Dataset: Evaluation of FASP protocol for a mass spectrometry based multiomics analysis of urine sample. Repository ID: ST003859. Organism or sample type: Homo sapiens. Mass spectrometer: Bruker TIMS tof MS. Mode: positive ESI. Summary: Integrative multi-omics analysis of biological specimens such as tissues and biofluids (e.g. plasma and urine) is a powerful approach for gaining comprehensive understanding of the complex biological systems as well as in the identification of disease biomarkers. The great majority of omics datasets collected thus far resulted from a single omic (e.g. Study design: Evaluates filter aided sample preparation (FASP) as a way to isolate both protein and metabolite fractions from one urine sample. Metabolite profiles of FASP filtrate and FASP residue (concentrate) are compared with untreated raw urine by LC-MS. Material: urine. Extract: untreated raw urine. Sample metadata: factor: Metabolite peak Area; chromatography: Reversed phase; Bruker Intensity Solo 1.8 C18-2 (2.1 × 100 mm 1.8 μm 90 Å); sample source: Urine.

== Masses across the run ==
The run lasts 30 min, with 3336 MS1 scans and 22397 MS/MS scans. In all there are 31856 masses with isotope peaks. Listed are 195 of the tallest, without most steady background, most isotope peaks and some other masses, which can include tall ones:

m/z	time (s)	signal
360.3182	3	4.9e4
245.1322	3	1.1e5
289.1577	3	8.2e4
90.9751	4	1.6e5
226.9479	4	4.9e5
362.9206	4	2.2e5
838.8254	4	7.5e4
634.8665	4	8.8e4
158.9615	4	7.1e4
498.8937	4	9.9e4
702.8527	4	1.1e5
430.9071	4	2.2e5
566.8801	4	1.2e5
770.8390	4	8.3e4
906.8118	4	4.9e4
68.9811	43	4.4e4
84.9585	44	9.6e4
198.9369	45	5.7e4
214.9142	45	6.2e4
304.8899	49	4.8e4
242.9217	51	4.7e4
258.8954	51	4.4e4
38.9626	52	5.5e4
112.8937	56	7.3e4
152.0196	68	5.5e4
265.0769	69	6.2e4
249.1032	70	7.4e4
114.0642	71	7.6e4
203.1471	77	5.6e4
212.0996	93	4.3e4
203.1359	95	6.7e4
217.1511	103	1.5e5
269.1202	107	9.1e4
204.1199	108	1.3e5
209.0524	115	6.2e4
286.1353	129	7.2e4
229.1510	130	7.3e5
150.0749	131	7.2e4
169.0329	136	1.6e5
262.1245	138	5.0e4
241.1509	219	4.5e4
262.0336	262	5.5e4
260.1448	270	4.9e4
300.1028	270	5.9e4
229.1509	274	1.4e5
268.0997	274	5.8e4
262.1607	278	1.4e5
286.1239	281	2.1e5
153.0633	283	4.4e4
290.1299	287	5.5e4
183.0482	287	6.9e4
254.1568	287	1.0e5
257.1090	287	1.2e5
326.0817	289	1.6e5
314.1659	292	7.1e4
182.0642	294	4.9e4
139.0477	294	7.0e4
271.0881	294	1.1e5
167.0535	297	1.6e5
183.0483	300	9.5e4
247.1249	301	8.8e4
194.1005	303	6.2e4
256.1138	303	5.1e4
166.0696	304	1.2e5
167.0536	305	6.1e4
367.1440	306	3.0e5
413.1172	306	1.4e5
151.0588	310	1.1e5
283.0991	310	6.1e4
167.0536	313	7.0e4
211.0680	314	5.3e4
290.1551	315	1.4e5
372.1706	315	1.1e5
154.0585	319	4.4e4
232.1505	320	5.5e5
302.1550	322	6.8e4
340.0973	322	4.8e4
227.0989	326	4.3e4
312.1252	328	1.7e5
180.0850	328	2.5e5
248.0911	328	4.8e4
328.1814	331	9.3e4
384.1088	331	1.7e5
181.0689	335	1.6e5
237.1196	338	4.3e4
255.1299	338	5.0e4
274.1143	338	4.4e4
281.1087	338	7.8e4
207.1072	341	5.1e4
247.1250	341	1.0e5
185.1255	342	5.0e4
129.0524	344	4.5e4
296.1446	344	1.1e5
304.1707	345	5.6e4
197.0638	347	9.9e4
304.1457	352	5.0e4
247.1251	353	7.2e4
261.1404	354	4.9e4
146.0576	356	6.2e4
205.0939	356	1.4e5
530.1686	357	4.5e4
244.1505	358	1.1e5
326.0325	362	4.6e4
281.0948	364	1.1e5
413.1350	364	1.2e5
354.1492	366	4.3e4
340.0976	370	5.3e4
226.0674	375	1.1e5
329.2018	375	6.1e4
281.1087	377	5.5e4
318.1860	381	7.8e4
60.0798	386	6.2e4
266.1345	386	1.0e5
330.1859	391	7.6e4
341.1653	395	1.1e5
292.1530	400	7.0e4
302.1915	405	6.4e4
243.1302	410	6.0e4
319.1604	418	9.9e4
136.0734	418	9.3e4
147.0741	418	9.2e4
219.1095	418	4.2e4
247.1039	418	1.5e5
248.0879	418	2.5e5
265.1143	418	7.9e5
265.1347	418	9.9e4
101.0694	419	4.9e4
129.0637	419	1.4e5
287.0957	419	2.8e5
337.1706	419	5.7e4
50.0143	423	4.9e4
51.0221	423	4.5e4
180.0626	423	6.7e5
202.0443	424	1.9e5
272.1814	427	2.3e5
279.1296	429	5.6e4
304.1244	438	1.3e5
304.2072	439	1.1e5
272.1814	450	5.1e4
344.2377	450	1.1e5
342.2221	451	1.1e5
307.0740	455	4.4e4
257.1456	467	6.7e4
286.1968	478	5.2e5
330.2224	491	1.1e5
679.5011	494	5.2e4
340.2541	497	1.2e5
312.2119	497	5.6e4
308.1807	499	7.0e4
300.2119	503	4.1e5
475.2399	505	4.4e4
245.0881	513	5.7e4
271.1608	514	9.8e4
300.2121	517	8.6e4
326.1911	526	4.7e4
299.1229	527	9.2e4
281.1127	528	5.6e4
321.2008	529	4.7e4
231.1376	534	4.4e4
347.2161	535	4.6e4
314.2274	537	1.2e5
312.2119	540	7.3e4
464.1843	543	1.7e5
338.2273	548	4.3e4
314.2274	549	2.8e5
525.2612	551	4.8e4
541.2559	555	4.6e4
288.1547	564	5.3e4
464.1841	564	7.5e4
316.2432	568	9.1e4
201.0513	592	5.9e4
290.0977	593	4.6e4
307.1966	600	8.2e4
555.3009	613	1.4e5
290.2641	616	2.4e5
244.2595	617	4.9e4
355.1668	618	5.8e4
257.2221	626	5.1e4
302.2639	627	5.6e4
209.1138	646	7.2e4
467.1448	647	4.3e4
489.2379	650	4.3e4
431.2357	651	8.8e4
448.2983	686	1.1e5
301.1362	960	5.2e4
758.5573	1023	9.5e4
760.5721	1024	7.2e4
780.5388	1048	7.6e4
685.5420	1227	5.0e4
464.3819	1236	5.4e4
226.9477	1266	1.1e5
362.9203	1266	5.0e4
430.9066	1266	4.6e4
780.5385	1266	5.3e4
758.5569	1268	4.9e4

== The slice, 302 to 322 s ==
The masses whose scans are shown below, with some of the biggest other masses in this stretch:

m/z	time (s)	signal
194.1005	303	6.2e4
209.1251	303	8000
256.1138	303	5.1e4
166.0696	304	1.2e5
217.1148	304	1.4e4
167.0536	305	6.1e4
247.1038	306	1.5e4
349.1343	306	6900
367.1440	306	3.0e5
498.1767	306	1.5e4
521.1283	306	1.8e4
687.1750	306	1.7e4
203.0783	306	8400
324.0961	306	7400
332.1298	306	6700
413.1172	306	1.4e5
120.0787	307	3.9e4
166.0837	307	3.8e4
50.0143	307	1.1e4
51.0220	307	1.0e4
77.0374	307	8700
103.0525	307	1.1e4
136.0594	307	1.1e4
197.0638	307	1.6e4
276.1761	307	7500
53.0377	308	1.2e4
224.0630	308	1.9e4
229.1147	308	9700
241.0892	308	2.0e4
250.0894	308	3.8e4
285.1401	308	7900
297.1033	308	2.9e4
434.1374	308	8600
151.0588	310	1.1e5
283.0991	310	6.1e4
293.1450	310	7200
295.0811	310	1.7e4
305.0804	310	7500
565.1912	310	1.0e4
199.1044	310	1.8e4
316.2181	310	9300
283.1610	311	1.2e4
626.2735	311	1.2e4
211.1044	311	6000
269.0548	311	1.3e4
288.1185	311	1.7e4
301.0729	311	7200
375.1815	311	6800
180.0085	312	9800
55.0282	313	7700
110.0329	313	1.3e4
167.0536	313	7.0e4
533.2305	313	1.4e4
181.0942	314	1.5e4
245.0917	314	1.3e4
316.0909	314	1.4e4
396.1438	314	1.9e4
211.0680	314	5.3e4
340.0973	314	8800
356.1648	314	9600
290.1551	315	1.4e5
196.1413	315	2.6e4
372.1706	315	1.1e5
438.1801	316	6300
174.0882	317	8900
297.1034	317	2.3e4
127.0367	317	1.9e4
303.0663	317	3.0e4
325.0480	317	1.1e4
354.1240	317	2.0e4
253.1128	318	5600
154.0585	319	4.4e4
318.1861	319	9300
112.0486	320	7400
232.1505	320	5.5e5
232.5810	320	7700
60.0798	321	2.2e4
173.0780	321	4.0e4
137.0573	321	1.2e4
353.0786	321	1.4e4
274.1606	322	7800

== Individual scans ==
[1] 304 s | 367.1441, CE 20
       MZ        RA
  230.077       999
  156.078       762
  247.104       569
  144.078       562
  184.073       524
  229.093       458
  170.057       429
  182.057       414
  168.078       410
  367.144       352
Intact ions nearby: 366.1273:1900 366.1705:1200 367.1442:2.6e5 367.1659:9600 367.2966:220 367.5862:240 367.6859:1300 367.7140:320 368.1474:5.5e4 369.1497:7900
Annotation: Possibly a dimer of the ion at 184.073. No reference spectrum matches. No confident formula.

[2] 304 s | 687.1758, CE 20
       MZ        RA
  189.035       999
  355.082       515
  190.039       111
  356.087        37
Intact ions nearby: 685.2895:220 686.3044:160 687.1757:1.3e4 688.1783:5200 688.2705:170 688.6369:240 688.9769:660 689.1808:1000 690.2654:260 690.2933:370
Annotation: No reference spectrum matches. Candidate ion formulas, none certain: C39H28N4NaO7+ 0.12.

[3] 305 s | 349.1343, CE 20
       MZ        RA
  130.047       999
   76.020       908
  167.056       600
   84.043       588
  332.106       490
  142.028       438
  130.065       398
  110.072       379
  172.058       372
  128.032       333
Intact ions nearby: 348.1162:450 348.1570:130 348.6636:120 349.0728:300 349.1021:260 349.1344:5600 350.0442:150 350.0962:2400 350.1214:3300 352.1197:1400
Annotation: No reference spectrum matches. No confident formula. Precursor loses NH3 to 332.106.

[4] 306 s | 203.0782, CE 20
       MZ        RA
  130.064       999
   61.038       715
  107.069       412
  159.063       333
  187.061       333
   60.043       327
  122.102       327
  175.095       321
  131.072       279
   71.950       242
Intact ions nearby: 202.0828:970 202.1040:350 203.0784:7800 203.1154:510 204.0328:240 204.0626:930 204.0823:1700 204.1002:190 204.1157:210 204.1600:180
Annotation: Best ion formula, uncertain: C9H12N2NaO2+. Another ion of the same compound would help confirm this. Confidence 0.76.
Peak assignments: 60.043 C2H6NO+

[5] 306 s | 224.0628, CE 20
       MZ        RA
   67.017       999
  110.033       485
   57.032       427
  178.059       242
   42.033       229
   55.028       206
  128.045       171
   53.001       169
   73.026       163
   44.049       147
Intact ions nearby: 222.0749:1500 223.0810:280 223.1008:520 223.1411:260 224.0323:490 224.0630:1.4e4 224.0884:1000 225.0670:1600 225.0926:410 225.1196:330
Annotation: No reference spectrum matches. Candidate ion formulas, none certain: C9H10N3O4+ 0.20. Precursor loses CH2O2 to 178.059. Small ions: 73.026 C3H5O2+, 57.032 C3H5O+, 55.028 C2H3N2+, 44.049 C2H6N+, 42.033 C2H4N+.

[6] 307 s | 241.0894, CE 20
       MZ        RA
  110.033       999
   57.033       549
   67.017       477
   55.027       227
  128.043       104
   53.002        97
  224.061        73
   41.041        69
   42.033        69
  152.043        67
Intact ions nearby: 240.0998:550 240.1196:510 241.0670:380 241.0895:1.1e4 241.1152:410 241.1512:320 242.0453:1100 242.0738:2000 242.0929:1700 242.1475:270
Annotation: Ion formula C9H13N4O4+; adduct and structure open. This scan alone may not settle the call. Confidence 0.94.
Peak assignments: 42.033 C2H4N+ | 53.002 C3HO+ | 55.027 C2H3N2+ | 57.033 C3H5O+ | 67.017 C4H3O+ | 110.033 C4H4N3O+ | 128.043 C4H6N3O2+ | 152.043 C6H6N3O2+ (C3H7NO2 lost)

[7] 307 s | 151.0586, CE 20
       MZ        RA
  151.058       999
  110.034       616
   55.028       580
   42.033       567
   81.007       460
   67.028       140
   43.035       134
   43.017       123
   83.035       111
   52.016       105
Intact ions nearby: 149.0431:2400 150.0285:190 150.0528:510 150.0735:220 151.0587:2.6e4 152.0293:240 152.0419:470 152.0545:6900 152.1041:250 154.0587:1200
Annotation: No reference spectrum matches. No confident formula. Small ions: 67.028 C3H3N2+, 55.028 C2H3N2+, 52.016 C3H2N+, 43.017 C2H3O+, 42.033 C2H4N+.

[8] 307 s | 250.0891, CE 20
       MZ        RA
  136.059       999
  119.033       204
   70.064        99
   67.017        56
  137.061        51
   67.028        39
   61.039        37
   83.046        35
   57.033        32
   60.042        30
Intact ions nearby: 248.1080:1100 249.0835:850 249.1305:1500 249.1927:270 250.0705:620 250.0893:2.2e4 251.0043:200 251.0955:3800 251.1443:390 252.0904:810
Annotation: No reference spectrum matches. Candidate ion formulas, none certain: C9H16NO7+ 0.43. Small ions: 70.064 C4H8N+.

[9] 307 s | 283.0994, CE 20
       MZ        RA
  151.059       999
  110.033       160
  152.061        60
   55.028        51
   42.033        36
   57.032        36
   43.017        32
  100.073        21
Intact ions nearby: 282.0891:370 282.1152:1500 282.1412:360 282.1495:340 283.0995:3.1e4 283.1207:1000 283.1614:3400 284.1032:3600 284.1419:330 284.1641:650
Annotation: Tentatively 1-Methylinosine, Cn1cnc2c(ncn2C2OC(CO)C(O)C2O)c1=O (C11H14N4O5, [M+H]+). Confidence 0.52. Likely class: Purine nucleosides.
Ranked candidates for C11H14N4O5 [M+H]+: 1-Methylinosine, Cn1cnc2c(ncn2C2OC(CO)C(O)C2O)c1=O 52% | 6-O-methylinosine, COc1ncnc2c1ncn2C1OC(CO)C(O)C1O 10% | other 38%
Peak assignments: 55.028 C2H3N2+ | 110.033 C4H4N3O+

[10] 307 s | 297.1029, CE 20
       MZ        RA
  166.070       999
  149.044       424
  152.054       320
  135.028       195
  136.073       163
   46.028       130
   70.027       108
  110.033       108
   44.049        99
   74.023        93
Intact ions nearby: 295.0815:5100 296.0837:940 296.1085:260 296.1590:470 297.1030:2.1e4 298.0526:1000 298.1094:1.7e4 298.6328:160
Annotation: Tentatively NC(CC(=O)NC(Cc1ccc(O)cc1)C(=O)O)C(=O)O or a related isomer (C13H16N2O6, [M+H]+). Confidence 0.51.
Ranked candidates for C13H16N2O6 [M+H]+: NC(CC(=O)NC(Cc1ccc(O)cc1)C(=O)O)C(=O)O 24% | Aspartyltyrosine, NC(CC(=O)O)C(=O)NC(Cc1ccc(O)cc1)C(=O)O 14% | other 62%
Peak assignments: 44.049 C2H6N+ | 46.028 CH4NO+ | 70.027 C3H4NO+ | 74.023 C2H4NO2+ | 135.028 C4H7O5+ | 136.073 C8H10NO+ | 149.044 C5H9O5+ | 152.054 C4H10NO5+ | 166.070 C5H12NO5+

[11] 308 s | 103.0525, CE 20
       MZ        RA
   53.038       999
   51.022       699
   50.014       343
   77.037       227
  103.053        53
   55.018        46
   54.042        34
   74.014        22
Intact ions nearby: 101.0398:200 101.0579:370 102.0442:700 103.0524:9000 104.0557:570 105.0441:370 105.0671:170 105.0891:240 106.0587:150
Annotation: Best ion formula, uncertain: C8H7+. Confidence 0.68.
Peak assignments: 51.022 C4H3+ (C4H4 lost) | 53.038 C4H5+ (C4H2 lost) | 77.037 C6H5+ (C2H2 lost) | 103.053 C8H7+ precursor

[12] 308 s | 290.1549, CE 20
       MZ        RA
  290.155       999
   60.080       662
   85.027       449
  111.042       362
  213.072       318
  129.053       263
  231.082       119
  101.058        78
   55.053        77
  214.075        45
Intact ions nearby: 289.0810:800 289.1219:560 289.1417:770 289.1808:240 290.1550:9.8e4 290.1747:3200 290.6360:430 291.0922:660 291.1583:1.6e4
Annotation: A weak lead: CAR 6:1;O2, C13H23NO6, [M+H]+. Confidence 0.58.
Peak assignments: 55.053 C4H7+ | 60.080 C3H10N+ | 85.027 C4H5O2+ | 101.058 C5H9O2+ | 111.042 C6H7O2+ | 129.053 C6H9O3+ | 231.082 C10H15O6+ (C3H9N lost)

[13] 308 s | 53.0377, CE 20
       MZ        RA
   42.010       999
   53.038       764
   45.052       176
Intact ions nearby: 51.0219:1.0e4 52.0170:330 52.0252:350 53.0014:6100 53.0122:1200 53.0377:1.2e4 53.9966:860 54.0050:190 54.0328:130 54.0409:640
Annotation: Elutes with scan 11, whose fragments include this mass, so it may be a piece formed before the scan. From this scan alone: Ion formula C4H5+; adduct and structure open. Possibly formed in the source.

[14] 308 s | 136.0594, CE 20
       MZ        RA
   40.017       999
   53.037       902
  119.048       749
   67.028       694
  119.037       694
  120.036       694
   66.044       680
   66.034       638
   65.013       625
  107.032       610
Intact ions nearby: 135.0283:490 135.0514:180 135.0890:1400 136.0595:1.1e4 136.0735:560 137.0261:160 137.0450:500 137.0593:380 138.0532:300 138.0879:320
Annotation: Best ion formula, uncertain: C5H6N5+. This scan alone may not settle the call.

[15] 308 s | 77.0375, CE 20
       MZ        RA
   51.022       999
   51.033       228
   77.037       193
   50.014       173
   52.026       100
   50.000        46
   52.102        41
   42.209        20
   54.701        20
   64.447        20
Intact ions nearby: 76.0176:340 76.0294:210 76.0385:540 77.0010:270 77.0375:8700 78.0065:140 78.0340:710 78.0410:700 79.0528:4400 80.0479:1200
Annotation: Appears at about the same time as scan 11, whose fragments include this mass, so it may be a piece broken off in the ion source. From this scan alone: Ion formula C6H5+; adduct and structure open. Confidence 0.94.
Peak assignments: 51.022 C4H3+ (C2H2 lost) | 77.037 C6H5+ precursor

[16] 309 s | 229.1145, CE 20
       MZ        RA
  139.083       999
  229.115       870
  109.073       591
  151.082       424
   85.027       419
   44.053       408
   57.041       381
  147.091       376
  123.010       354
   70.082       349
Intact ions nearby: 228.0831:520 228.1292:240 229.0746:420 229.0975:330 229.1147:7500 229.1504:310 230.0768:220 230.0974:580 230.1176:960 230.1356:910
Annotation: Best ion formula, uncertain: C10H17N2O4+. The call may need more than this one scan. Confidence 0.51.
Peak assignments: 85.027 C4H5O2+ | 147.091 C9H11N2+ | 229.115 C10H17N2O4+ precursor

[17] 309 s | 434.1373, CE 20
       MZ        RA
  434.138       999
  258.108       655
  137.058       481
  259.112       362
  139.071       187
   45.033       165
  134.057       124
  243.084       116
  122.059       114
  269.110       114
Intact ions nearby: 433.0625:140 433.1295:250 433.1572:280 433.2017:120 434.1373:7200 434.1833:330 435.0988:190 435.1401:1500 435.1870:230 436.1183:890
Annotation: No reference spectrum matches. Candidate ion formulas, none certain: C19H25NNaO9+ 0.11. Precursor loses C6H8O6 to 258.108. Small ions: 45.033 C2H5O+.

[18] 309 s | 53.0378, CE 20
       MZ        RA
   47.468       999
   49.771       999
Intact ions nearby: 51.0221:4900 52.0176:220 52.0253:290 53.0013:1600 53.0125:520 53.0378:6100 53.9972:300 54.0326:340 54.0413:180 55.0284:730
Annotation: Appears at about the same time as scan 11, whose fragments include this mass, so it may be a piece broken off in the ion source. Going by this scan only: Ion formula C4H5+; adduct and structure open. Possibly formed in the source.

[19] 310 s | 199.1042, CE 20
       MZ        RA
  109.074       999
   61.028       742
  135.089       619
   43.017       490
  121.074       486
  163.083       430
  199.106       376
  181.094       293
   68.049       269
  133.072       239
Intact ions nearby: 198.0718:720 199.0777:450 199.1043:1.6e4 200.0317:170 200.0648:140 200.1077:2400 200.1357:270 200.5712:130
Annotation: C9H15N2O3+; most likely C9H14N2O3 as [M+H]+. No structure assigned. Confidence 0.90. Likely class: Diazines.
Ranked candidates for C9H14N2O3 [M+H]+: 2-Methyl-3-(2',3',4'-trihydroxybutyl)pyrazine, Cc1nccnc1CC(O)C(O)CO 28% | 4-(6-methylpyrazin-2-yl)butane-1,2,3-triol, Cc1cncc(CC(O)C(O)CO)n1 14% | other 58%
Peak assignments: 43.017 C2H3O+ | 61.028 C2H5O2+ | 68.049 C4H6N+ | 109.074 C6H9N2+ (C3H6O3 lost) | 121.074 C7H9N2+ (C2H6O3 lost) | 181.094 C9H13N2O2+ (H2O lost) | 199.106 C9H15N2O3+ precursor

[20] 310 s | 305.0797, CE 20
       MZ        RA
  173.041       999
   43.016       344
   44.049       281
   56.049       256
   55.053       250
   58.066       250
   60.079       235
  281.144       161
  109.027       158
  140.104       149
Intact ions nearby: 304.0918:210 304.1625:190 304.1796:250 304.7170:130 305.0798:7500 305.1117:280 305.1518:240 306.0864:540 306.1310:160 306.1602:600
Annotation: Comes out with scan 9, and together they fit one molecule, C11H14N4O5, as [M+H]+ there and [M+Na]+ here. Without that clue: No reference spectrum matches. No confident formula. Small ions: 60.079 C3H10N+, 58.066 C3H8N+, 56.049 C3H6N+, 55.053 C4H7+, 44.049 C2H6N+, 43.016 C2H3O+.

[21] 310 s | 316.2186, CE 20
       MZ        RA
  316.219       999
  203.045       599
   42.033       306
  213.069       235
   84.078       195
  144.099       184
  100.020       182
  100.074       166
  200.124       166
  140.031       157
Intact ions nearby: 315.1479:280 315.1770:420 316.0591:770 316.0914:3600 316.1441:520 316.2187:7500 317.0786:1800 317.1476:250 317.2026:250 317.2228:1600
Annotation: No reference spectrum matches. No confident formula. Small ions: 42.033 C2H4N+.

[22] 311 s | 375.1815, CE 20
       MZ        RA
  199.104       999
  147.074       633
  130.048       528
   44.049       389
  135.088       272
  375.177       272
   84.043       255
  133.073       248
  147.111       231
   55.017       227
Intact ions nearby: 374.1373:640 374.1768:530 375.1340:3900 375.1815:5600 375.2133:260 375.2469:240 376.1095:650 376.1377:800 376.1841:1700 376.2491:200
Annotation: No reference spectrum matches. No confident formula. Small ions: 147.074 C5H11N2O3+, 55.017 C3H3O+, 44.049 C2H6N+.

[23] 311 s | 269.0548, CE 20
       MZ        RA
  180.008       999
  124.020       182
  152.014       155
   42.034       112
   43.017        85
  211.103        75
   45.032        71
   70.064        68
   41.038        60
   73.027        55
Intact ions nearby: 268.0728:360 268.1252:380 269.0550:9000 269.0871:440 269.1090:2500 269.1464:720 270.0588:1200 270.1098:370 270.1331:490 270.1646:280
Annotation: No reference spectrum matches. Candidate ion formulas, none certain: C9H12F3N2O2S+ 0.20. Small ions: 73.027 C3H5O2+, 70.064 C4H8N+, 45.032 C2H5O+, 43.017 C2H3O+, 42.034 C2H4N+, 41.038 C3H5+.

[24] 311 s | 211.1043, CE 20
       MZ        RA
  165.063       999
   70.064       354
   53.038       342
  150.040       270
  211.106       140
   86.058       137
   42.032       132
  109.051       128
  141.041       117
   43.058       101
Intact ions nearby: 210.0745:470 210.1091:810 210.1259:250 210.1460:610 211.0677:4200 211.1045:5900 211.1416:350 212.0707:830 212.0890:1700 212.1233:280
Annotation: Best ion formula, uncertain: C10H15N2O3+. The call may need more than this one scan. Confidence 0.56.
Ranked candidates for C10H14N2O3 [M+H]+: Cyclic-Pro-hyp, O=C1C2CC(O)CN2C(=O)C2CCCN12 20% | C=CCC1C(=O)N2CCCC2C(=O)N1O 3% | other 77%
Peak assignments: 42.032 C2H4N+ | 53.038 C4H5+ | 70.064 C4H8N+ | 86.058 C4H8NO+ | 165.063 C8H9N2O2+ (C2H6O lost) | 211.106 C10H15N2O3+ precursor

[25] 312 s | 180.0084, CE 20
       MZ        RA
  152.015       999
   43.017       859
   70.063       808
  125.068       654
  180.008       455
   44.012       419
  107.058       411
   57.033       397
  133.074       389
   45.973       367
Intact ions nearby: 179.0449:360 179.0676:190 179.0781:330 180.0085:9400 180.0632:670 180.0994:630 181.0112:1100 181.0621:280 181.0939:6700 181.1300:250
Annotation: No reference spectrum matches. No confident formula. Precursor loses CO to 152.015. Small ions: 43.017 C2H3O+.

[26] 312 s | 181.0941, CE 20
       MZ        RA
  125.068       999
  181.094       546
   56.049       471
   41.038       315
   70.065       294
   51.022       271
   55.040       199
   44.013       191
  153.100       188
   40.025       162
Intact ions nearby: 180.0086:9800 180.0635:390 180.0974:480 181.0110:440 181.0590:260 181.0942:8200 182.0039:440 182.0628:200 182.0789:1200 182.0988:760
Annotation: Best ion formula, uncertain: C9H13N2O2+. This scan alone may not settle the call. Confidence 0.89.
Peak assignments: 41.038 C3H5+ | 44.013 CH2NO+ | 51.022 C4H3+ | 56.049 C3H6N+ | 70.065 C4H8N+ | 125.068 C6H9N2O+ (C3H4O lost) | 153.100 C8H13N2O+ (CO lost) | 181.094 C9H13N2O2+ precursor

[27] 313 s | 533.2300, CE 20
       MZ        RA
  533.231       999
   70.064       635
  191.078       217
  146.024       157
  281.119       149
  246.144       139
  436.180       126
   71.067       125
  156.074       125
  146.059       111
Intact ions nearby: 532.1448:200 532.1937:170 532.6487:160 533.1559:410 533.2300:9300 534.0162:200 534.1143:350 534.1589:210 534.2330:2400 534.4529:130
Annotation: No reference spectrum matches. No confident formula. Small ions: 70.064 C4H8N+. Possible markers: 70.064 (proline immonium).

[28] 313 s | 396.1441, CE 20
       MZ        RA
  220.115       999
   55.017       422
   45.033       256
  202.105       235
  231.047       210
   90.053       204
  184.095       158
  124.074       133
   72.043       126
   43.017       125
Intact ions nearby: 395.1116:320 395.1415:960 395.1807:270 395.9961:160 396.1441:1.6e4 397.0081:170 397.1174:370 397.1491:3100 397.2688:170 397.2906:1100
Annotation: Best ion formula, uncertain: C15H26NO11+. This scan alone may not settle the call. Confidence 0.78.
Peak assignments: 43.017 C2H3O+ | 45.033 C2H5O+ | 55.017 C3H3O+ | 72.043 C3H6NO+ | 90.053 C3H8NO2+ | 124.074 C7H10NO+ | 184.095 C9H14NO3+ | 202.105 C9H16NO4+ | 220.115 C9H18NO5+ | 231.047 C9H11O7+

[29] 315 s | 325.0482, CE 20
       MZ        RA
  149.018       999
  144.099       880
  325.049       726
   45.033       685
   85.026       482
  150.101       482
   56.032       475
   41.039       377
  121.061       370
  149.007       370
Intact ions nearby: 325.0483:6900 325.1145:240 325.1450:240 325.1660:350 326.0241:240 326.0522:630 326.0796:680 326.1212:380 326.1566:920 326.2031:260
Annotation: Ion formula C12H14NaO9+; adduct and structure open. Another ion of the same compound would help confirm this.

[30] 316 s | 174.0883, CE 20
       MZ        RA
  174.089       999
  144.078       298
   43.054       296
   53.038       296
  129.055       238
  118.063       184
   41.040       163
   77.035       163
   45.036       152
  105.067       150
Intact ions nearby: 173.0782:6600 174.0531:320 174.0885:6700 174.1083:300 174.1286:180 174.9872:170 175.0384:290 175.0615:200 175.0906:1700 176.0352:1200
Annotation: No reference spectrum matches. No confident formula. Precursor loses CH2O to 144.078. Small ions: 43.054 C3H7+, 41.040 C3H5+.

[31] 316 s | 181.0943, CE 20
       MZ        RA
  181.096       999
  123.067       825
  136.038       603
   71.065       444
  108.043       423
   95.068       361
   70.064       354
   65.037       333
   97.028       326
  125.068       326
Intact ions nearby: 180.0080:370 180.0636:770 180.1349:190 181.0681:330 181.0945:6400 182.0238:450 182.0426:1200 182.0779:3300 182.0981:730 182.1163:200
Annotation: Best ion formula, uncertain: C9H13N2O2+. This scan alone may not settle the call. Confidence 0.89.
Peak assignments: 65.037 C5H5+ | 70.064 C4H8N+ | 97.028 C5H5O2+ (C4H8N2 lost) | 108.043 C6H6NO+ (C3H7NO lost) | 136.038 C7H6NO2+ (C2H7N lost) | 181.096 C9H13N2O2+ precursor

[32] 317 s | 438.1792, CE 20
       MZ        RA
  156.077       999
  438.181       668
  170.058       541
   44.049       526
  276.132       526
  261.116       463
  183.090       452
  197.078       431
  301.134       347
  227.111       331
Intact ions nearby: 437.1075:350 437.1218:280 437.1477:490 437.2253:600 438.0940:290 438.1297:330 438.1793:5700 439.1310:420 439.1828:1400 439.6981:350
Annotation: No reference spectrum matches. No confident formula. Small ions: 44.049 C2H6N+.

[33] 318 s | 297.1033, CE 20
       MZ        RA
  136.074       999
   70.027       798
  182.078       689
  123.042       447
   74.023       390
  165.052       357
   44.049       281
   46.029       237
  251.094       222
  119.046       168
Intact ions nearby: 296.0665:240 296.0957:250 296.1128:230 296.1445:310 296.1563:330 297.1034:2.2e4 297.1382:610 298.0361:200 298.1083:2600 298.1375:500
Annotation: C13H17N2O6+; most likely C13H16N2O6 as [M+H]+. No structure assigned. Confidence 0.75. Likely class: Carboxylic acids and derivatives.
Ranked candidates for C13H16N2O6 [M+H]+: Aspartyltyrosine, NC(CC(=O)O)C(=O)NC(Cc1ccc(O)cc1)C(=O)O 38% | NC(CC(=O)NC(Cc1ccc(O)cc1)C(=O)O)C(=O)O 7% | other 55%
Peak assignments: 44.049 C2H6N+ | 46.029 CH4NO+ | 70.027 C3H4NO+ | 74.023 C2H4NO2+ | 123.042 C7H7O2+ | 136.074 C8H10NO+

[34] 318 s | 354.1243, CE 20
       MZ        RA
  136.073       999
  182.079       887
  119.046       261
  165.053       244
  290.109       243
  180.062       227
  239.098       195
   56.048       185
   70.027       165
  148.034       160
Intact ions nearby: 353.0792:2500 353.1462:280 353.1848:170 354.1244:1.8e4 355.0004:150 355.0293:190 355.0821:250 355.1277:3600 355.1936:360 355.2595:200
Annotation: Best ion formula, uncertain: C15H20N3O7+. This scan alone may not settle the call. Confidence 0.66.
Ranked candidates for C15H19N3O7 [M+H]+: Asp-Gly-Tyr, NC(CC(=O)O)C(=O)NCC(=O)NC(Cc1ccc(O)cc1)C(=O)O 37% | other 63%
Peak assignments: 56.048 C3H6N+ | 70.027 C3H4NO+ | 119.046 C3H7N2O3+ | 148.034 C3H6N3O4+ | 165.053 C9H9O3+ | 182.079 C9H12NO3+

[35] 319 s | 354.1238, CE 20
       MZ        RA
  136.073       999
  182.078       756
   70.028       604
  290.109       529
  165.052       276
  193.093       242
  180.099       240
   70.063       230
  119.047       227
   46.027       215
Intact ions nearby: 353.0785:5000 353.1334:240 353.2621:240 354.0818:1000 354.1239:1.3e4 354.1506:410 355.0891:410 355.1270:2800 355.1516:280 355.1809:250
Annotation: C15H20N3O7+; most likely C15H19N3O7 as [M+H]+. No structure assigned. This scan alone may not settle the call. Confidence 0.78.
Ranked candidates for C15H19N3O7 [M+H]+: Asp-Gly-Tyr, NC(CC(=O)O)C(=O)NCC(=O)NC(Cc1ccc(O)cc1)C(=O)O 42% | Gly-Asp-Tyr, NCC(=O)NC(CC(=O)O)C(=O)NC(Cc1ccc(O)cc1)C(=O)O 3% | other 55%
Peak assignments: 46.027 CH4NO+ | 70.028 C3H4NO+ | 70.063 C4H8N+ | 180.099 C10H14NO2+

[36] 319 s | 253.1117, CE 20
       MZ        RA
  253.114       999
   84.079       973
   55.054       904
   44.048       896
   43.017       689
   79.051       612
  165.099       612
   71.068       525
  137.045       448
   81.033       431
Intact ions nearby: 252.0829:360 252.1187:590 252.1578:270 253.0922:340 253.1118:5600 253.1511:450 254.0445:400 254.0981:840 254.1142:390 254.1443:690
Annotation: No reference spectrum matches. No confident formula. Small ions: 84.079 C5H10N+, 55.054 C4H7+, 44.048 C2H6N+, 43.017 C2H3O+. Possible markers: 84.079 (lysine or pipecolate immonium).

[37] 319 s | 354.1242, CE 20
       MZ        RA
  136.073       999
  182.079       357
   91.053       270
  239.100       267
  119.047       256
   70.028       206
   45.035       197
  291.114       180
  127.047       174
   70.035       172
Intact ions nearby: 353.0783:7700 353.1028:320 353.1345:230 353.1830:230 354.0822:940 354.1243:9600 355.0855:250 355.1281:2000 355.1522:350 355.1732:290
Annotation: C15H20N3O7+; most likely C15H19N3O7 as [M+H]+. No structure assigned. This scan alone may not settle the call. Confidence 0.82.
Ranked candidates for C15H19N3O7 [M+H]+: Asp-Gly-Tyr, NC(CC(=O)O)C(=O)NCC(=O)NC(Cc1ccc(O)cc1)C(=O)O 47% | Gly-Asp-Tyr, NCC(=O)NC(CC(=O)O)C(=O)NC(Cc1ccc(O)cc1)C(=O)O 3% | other 50%
Peak assignments: 70.028 C3H4NO+ | 91.053 C7H7+ | 119.047 C8H7O+ | 182.079 C9H12NO3+ | 239.100 C11H15N2O4+

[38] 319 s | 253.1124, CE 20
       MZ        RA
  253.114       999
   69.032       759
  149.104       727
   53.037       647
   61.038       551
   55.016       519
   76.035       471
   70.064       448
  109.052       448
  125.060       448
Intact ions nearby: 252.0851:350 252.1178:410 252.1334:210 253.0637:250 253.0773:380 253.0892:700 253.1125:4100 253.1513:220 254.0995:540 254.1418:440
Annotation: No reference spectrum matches. No confident formula. Small ions: 70.064 C4H8N+, 55.016 C3H3O+. Possible markers: 70.064 (proline immonium).

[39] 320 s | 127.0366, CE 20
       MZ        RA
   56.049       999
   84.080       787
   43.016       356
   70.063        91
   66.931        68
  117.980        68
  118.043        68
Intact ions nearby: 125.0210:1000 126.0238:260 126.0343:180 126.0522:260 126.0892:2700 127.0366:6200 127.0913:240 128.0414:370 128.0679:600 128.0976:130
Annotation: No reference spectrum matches. No confident formula. Small ions: 43.016 C2H3O+.

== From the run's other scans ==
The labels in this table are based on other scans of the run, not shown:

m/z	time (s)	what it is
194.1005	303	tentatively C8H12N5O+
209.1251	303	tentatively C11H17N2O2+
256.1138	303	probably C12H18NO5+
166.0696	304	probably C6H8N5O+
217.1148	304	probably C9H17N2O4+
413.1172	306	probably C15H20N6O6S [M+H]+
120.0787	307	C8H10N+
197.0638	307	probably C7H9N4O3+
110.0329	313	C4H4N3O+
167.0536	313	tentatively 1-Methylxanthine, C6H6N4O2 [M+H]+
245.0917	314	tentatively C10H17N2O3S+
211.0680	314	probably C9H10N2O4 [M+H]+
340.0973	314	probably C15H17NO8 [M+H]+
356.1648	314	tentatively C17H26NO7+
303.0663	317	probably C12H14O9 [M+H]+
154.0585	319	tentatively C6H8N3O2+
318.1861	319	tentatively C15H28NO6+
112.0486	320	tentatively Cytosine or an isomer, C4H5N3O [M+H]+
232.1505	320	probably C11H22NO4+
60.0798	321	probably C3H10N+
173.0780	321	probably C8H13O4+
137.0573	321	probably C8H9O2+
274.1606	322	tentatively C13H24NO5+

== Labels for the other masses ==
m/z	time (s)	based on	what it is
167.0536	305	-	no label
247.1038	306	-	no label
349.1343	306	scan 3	no label
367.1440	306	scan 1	no label
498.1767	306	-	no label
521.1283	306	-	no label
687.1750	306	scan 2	no label
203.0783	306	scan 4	tentatively C9H12N2NaO2+
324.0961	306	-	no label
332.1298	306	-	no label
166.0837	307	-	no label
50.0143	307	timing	probably an in-source fragment of the molecule that gives 103.0525 (tentatively C8H7+)
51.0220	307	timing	probably an in-source fragment of the molecule that gives 103.0525 (tentatively C8H7+)
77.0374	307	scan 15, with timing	C6H5+, probably an in-source fragment of the molecule that gives 103.0525 (tentatively C8H7+)
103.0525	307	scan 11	tentatively C8H7+
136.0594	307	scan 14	tentatively C5H6N5+
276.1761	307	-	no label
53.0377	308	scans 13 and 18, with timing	C4H5+, probably an in-source fragment of the molecule that gives 103.0525 (tentatively C8H7+)
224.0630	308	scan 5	no label
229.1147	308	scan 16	tentatively C10H17N2O4+
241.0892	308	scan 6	probably C9H13N4O4+
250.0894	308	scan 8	no label
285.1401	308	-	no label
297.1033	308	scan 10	tentatively NC(CC(=O)NC(Cc1ccc(O)cc1)C(=O)O)C(=O)O or an isomer, C13H16N2O6 [M+H]+
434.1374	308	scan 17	no label
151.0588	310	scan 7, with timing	probably an in-source fragment of the molecule that gives 283.0991 (tentatively 1-Methylinosine)
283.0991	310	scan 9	tentatively 1-Methylinosine, C11H14N4O5 [M+H]+
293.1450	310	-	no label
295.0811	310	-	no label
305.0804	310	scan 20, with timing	probably [M+Na]+ of the molecule that gives 283.0991 (tentatively 1-Methylinosine)
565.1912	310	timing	probably [2M+H]+ of the molecule that gives 283.0991 (tentatively 1-Methylinosine)
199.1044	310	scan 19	probably C9H14N2O3 [M+H]+
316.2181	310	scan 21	no label
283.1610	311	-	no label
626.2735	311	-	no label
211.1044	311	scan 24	tentatively C10H15N2O3+
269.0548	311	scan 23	no label
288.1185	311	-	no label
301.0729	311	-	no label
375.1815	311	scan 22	no label
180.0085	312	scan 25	no label
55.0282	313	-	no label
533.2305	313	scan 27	no label
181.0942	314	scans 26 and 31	tentatively C9H13N2O2+
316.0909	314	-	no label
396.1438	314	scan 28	tentatively C15H26NO11+
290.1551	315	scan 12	tentatively CAR 6:1;O2, C13H23NO6 [M+H]+
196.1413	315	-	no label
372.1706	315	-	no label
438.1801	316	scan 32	no label
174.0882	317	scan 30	no label
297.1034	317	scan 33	probably C13H16N2O6 [M+H]+
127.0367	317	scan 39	no label
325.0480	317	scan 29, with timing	probably [M+Na]+ of the molecule that gives 303.0663 (C12H14O9)
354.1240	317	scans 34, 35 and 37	probably C15H19N3O7 [M+H]+
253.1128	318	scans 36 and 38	no label
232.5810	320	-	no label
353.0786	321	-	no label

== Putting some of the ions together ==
- At 310 s, 4 masses probably come from one molecule, tentatively 1-Methylinosine (C11H14N4O5): 283.0991 [M+H]+, 305.0804 [M+Na]+, 565.1912 [2M+H]+ and 151.0588 fragment.
- At 317 s, 2 masses probably come from one molecule, C12H14O9: 303.0663 [M+H]+ and 325.0480 [M+Na]+.